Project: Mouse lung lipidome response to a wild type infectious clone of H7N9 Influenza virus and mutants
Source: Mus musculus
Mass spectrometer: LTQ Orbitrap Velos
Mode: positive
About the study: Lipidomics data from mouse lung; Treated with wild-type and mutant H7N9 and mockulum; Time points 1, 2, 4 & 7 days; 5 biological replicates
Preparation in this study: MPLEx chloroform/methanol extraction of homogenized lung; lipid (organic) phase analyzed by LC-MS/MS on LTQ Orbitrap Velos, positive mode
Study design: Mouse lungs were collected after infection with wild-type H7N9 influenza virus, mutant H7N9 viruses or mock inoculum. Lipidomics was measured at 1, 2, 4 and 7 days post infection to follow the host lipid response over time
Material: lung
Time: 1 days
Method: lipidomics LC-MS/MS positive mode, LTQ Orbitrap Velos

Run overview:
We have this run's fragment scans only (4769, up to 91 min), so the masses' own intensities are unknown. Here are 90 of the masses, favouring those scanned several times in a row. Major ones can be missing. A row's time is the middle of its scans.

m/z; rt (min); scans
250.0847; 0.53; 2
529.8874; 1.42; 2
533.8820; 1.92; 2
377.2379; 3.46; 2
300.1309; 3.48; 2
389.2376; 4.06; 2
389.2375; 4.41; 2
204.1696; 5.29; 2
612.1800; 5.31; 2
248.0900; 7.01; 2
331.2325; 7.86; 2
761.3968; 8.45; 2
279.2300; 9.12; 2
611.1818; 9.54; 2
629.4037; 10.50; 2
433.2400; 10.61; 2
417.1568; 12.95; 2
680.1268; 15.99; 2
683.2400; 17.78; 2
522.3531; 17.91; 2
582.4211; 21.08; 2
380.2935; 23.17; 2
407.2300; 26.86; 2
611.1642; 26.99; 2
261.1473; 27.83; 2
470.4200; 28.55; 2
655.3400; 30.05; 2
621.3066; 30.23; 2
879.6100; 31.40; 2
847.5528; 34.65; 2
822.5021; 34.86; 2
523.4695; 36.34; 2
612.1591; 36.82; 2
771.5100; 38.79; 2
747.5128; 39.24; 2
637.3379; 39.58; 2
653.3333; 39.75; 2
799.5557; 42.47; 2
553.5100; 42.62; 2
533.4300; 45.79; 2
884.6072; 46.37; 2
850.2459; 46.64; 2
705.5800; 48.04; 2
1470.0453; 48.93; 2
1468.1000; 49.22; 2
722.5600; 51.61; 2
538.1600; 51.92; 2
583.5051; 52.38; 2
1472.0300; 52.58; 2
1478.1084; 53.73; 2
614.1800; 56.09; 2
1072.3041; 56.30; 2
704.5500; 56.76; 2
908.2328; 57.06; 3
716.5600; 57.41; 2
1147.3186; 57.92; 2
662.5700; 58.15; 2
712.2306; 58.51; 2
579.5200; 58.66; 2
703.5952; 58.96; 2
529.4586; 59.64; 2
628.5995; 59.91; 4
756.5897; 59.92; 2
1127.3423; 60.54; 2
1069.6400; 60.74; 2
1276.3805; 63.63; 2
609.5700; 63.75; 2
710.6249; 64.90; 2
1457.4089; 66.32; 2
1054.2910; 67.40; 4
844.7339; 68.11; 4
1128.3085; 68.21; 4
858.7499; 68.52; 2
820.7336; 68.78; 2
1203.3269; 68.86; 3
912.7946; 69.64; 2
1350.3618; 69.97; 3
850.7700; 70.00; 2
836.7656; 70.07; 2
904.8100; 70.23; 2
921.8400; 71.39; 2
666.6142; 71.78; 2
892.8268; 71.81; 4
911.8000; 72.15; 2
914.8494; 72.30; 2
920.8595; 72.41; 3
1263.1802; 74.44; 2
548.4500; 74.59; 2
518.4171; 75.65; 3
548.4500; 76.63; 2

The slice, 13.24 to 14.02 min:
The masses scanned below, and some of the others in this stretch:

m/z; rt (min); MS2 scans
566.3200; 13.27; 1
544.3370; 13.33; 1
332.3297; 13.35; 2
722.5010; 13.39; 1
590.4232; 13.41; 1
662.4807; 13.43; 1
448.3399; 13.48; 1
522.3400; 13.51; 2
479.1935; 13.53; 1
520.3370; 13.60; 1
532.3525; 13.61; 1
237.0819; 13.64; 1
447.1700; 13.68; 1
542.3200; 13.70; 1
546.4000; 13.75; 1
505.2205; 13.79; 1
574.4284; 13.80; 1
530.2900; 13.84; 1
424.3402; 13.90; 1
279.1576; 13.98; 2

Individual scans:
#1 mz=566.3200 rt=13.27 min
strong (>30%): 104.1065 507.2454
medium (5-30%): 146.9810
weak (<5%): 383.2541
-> Likely the lipid LPC 20:4 (C28H50NO7P, [M+Na]+). Confidence 0.89.
Peak assignments:
- 104.1065 = C5H14NO+
- 146.9810 = C2H5NaO4P+
- 507.2454 = C25H41NaO7P+

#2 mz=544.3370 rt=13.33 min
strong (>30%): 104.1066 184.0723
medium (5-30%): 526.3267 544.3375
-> Comes out with scan 1, and the two masses fit one molecule, C28H50NO7P, as [M+Na]+ there and [M+H]+ here. LPC 20:4, C28H50NO7P, [M+H]+; lysophosphatidylcholine by its class-specific fragments.
Peak assignments:
- 104.1066 = C5H14NO+
- 184.0723 = C5H15NO4P+
- 526.3267 = C28H49NO6P+
- 544.3375 = precursor

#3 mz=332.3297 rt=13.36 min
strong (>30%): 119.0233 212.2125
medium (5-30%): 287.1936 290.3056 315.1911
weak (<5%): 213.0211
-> The ion is C23H42N+. A better scan would help confirm this. Much of the strong signal is not assigned to this ion.

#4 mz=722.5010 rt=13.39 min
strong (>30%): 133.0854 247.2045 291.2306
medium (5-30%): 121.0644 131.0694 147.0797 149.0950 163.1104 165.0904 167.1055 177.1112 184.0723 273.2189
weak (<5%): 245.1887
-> Tentatively CCCCCCCCCc1ccc(OCCOCCOCCOCCOCCOCCOCCOCCOCCOCCOCCO)cc1 or a related isomer (C37H68O12, [M+NH4]+). Confidence 0.52. Class: Phenol ethers.
Peak assignments:
- 121.0644 = C8H9O+
- 131.0694 = C6H11O3+
- 133.0854 = C6H13O3+
- 147.0797 = C10H11O+
- 149.0950 = C10H13O+
- 163.1104 = C11H15O+
- 165.0904 = C10H13O2+
- 167.1055 = C10H15O2+
- 177.1112 = C8H17O4+
- 245.1887 = C17H25O+
- 247.2045 = C17H27O+
- 273.2189 = C19H29O+
- 291.2306 = C19H31O2+
Possible structures for C37H68O12 [M+NH4]+ (probability):
- 27% CCCCCCCCCc1ccc(OCCOCCOCCOCCOCCOCCOCCOCCOCCOCCOCCO)cc1
- 5% CCCCCCC(C)(C)c1ccc(OCCOCCOCCOCCOCCOCCOCCOCCOCCOCCOCCO)cc1
- 5% CCC(C)CCC(CC)c1ccc(OCCOCCOCCOCCOCCOCCOCCOCCOCCOCCOCCO)cc1
- 4% CCCCCC(C)(CC)c1ccc(OCCOCCOCCOCCOCCOCCOCCOCCOCCOCCOCCO)cc1
- 59% something else

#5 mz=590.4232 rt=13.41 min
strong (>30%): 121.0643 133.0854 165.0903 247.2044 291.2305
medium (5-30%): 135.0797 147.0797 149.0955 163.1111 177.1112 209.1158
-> Tentatively CCCCCCCCCc1ccc(OCCOCCOCCOCCOCCOCCOCCOCCO)cc1 or a related isomer (C31H56O9, [M+NH4]+). Confidence 0.52.
Peak assignments:
- 121.0643 = C8H9O+
- 135.0797 = C9H11O+
- 147.0797 = C10H11O+
- 149.0955 = C10H13O+
- 163.1111 = C11H15O+
- 165.0903 = C10H13O2+
- 209.1158 = C12H17O3+
- 247.2044 = C17H27O+
- 291.2305 = C19H31O2+
Possible structures for C31H56O9 [M+NH4]+ (probability):
- 22% CCCCCCCCCc1ccc(OCCOCCOCCOCCOCCOCCOCCOCCO)cc1
- 8% CCCCCCC(C)(C)c1ccc(OCCOCCOCCOCCOCCOCCOCCOCCO)cc1
- 4% CCCCC(CCCC)c1ccc(OCCOCCOCCOCCOCCOCCOCCOCCO)cc1
- 4% CCC(C)CCC(CC)c1ccc(OCCOCCOCCOCCOCCOCCOCCOCCO)cc1
- 62% something else

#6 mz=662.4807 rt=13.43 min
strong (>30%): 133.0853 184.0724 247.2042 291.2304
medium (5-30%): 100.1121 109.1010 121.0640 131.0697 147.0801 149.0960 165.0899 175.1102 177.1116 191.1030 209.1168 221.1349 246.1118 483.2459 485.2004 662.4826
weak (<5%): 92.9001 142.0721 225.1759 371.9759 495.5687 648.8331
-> Formula candidates: C35H68NO10+, score 0.67. If C35H68NO10+: assigned product ions: 291.2304 C19H31O2+, 247.2042 C17H27O+, 246.1118 C14H16NO3+, 209.1168 C12H17O3+, 175.1102 C12H15O+, 165.0899 C10H13O2+, 149.0960 C10H13O+, 147.0801 C10H11O+, 131.0697 C6H11O3+, 121.0640 C8H9O+, 109.1010 C8H13+. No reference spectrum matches.

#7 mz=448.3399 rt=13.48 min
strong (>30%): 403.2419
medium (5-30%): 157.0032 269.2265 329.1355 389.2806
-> Best ion formula, uncertain: C27H46NO4+. Much of the strong signal is not assigned to this ion.

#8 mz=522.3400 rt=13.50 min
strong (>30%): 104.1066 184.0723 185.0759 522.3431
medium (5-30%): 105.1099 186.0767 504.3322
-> Precursor loses H2O to 504.3322. Small ions: 104.1066 C5H14NO+. Possible markers: 104.1066 (choline). Formula: undetermined. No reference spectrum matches.

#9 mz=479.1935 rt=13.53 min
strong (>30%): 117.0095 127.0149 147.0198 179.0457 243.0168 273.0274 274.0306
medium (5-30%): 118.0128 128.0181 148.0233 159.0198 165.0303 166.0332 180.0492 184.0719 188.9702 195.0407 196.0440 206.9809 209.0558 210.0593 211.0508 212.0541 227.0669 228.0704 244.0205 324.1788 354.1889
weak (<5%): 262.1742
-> Likely formula C21H36O8P2 ([M+H]+, ion C21H37O8P2+). A better scan would help confirm this. Confidence 0.75.
Peak assignments:
- 127.0149 = C2H8O4P+
- 147.0198 = C5H8O3P+
- 159.0198 = C6H8O3P+
- 165.0303 = C5H10O4P+
- 179.0457 = C6H12O4P+
- 188.9702 = C2H7O6P2+
- 195.0407 = C6H12O5P+
- 206.9809 = C2H9O7P2+
- 209.0558 = C7H14O5P+
- 211.0508 = C10H12O3P+
- 243.0168 = C6H13O6P2+
- 273.0274 = C7H15O7P2+
Possible structures for C21H36O8P2 [M+H]+ (probability):
- 10% COP(=O)(OC)OCC1(CO)COP(Oc2ccc(C(C)(C)C)cc2C(C)(C)C)OC1 (in silico)
- 90% something else

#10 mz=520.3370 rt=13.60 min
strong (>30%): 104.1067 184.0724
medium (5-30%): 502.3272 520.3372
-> [M+H]+ of LPC 18:2, C26H50NO7P (rule-based lipid annotation).
Peak assignments:
- 104.1067 = C5H14NO+
- 184.0724 = C5H15NO4P+
- 502.3272 = C26H49NO6P+
- 520.3372 = precursor

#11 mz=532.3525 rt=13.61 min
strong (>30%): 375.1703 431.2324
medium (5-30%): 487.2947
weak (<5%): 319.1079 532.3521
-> Precursor loses C2H7N to 487.2947. Formula candidates: C31H51NO4P+, score 0.32. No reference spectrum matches.

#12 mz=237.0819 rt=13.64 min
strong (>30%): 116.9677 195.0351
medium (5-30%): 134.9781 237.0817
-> Reads as inorganic or metal-containing ion. Confidence 0.93.

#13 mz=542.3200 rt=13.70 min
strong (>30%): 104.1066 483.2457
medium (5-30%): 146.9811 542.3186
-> Likely formula C26H50NO7P ([M+Na]+, ion C26H50NNaO7P+). Confidence 0.98. Class: Glycerophospholipids.
Peak assignments:
- 104.1066 = C5H14NO+
- 146.9811 = C2H5NaO4P+
- 483.2457 = C23H41NaO7P+
- 542.3186 = precursor

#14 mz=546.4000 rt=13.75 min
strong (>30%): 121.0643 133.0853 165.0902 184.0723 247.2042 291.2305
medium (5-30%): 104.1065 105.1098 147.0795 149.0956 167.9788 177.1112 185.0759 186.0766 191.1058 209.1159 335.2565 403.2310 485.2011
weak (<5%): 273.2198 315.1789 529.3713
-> Small ions: 149.0956 C10H13O+, 121.0643 C8H9O+, 104.1065 C5H14NO+. Possible markers: 104.1065 (choline). Formula: undetermined. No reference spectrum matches.

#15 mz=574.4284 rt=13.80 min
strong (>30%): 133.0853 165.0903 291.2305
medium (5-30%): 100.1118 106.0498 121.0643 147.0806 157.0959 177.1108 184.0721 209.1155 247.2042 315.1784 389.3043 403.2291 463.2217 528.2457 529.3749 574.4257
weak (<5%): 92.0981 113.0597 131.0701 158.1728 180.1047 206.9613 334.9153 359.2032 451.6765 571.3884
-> Best ion formula, uncertain: C31H60NO8+. Confidence 0.56.
Peak assignments:
- 113.0597 = C6H9O2+
- 121.0643 = C8H9O+
- 131.0701 = C6H11O3+
- 147.0806 = C10H11O+
- 165.0903 = C10H13O2+
- 209.1155 = C12H17O3+
- 247.2042 = C17H27O+
- 291.2305 = C19H31O2+
- 315.1784 = C16H27O6+
- 359.2032 = C18H31O7+
- 403.2291 = C20H35O8+
- 574.4257 = precursor

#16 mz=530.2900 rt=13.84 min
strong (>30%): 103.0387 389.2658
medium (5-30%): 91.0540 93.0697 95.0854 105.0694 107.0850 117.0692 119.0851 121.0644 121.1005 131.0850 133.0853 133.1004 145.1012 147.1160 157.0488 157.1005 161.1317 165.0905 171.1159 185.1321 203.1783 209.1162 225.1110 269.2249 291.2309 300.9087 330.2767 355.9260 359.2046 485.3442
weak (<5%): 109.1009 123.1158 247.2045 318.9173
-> Small ions: 171.1159 C13H15+, 161.1317 C12H17+, 157.1005 C12H13+, 147.1160 C11H15+, 145.1012 C11H13+, 133.1004 C10H13+, 131.0850 C10H11+, 121.1005 C9H13+, 121.0644 C8H9O+, 119.0851 C9H11+, 117.0692 C9H9+, 107.0850 C8H11+, 105.0694 C8H9+, 103.0387 C4H7O3+, 95.0854 C7H11+, 93.0697 C7H9+, 91.0540 C7H7+. Formula candidates: C24H45NNaO10+, score 0.16. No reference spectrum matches.

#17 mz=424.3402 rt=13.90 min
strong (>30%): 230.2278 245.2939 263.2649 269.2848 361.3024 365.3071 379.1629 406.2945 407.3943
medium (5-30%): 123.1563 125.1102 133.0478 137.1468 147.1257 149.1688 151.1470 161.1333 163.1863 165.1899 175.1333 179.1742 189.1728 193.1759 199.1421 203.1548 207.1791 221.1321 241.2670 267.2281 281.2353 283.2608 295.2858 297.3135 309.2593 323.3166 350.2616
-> Best ion formula, uncertain: C25H46NO4+. Much of the strong signal is not assigned to this ion.

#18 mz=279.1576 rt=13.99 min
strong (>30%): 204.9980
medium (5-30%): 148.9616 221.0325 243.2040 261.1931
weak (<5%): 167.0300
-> The ion is C16H23O4+. A better scan would help confirm this. Much of the strong signal is not assigned to this ion.

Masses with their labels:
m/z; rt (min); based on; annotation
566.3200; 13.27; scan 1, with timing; probably [M+Na]+ of the molecule that gives 544.3370 (LPC 20:4)
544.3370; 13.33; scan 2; LPC 20:4, C28H50NO7P [M+H]+
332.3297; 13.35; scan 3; probably C23H42N+ (the spectrum may be mixed)
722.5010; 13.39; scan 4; tentatively CCCCCCCCCc1ccc(OCCOCCOCCOCCOCCOCCOCCOCCOCCOCCOCCO)cc1 or an isomer, C37H68O12 [M+NH4]+, usually a lab contaminant
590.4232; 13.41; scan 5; tentatively CCCCCCCCCc1ccc(OCCOCCOCCOCCOCCOCCOCCOCCO)cc1 or an isomer, C31H56O9 [M+NH4]+, usually a lab contaminant
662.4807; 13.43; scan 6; unlabelled
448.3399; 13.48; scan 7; tentatively C27H46NO4+ (the spectrum may be mixed)
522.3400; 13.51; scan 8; unlabelled
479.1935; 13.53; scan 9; probably C21H36O8P2 [M+H]+
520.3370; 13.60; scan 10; LPC 18:2, C26H50NO7P [M+H]+
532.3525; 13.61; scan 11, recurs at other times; unlabelled (perhaps background, or a peak's tail)
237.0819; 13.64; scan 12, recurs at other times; probably an inorganic or metal-containing ion (perhaps background, or a peak's tail)
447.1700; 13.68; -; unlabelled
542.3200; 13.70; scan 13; probably C26H50NO7P [M+Na]+
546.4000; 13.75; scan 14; unlabelled
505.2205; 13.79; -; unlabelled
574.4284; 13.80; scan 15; tentatively C31H60NO8+
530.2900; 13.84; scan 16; unlabelled
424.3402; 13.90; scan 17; tentatively C25H46NO4+ (the spectrum may be mixed)
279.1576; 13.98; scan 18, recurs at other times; probably C16H23O4+ (the spectrum may be mixed) (perhaps background, or a peak's tail)

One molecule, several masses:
- At 13.33 min, 2 masses probably come from one molecule, LPC 20:4 (C28H50NO7P): 544.3370 [M+H]+ and 566.3200 [M+Na]+.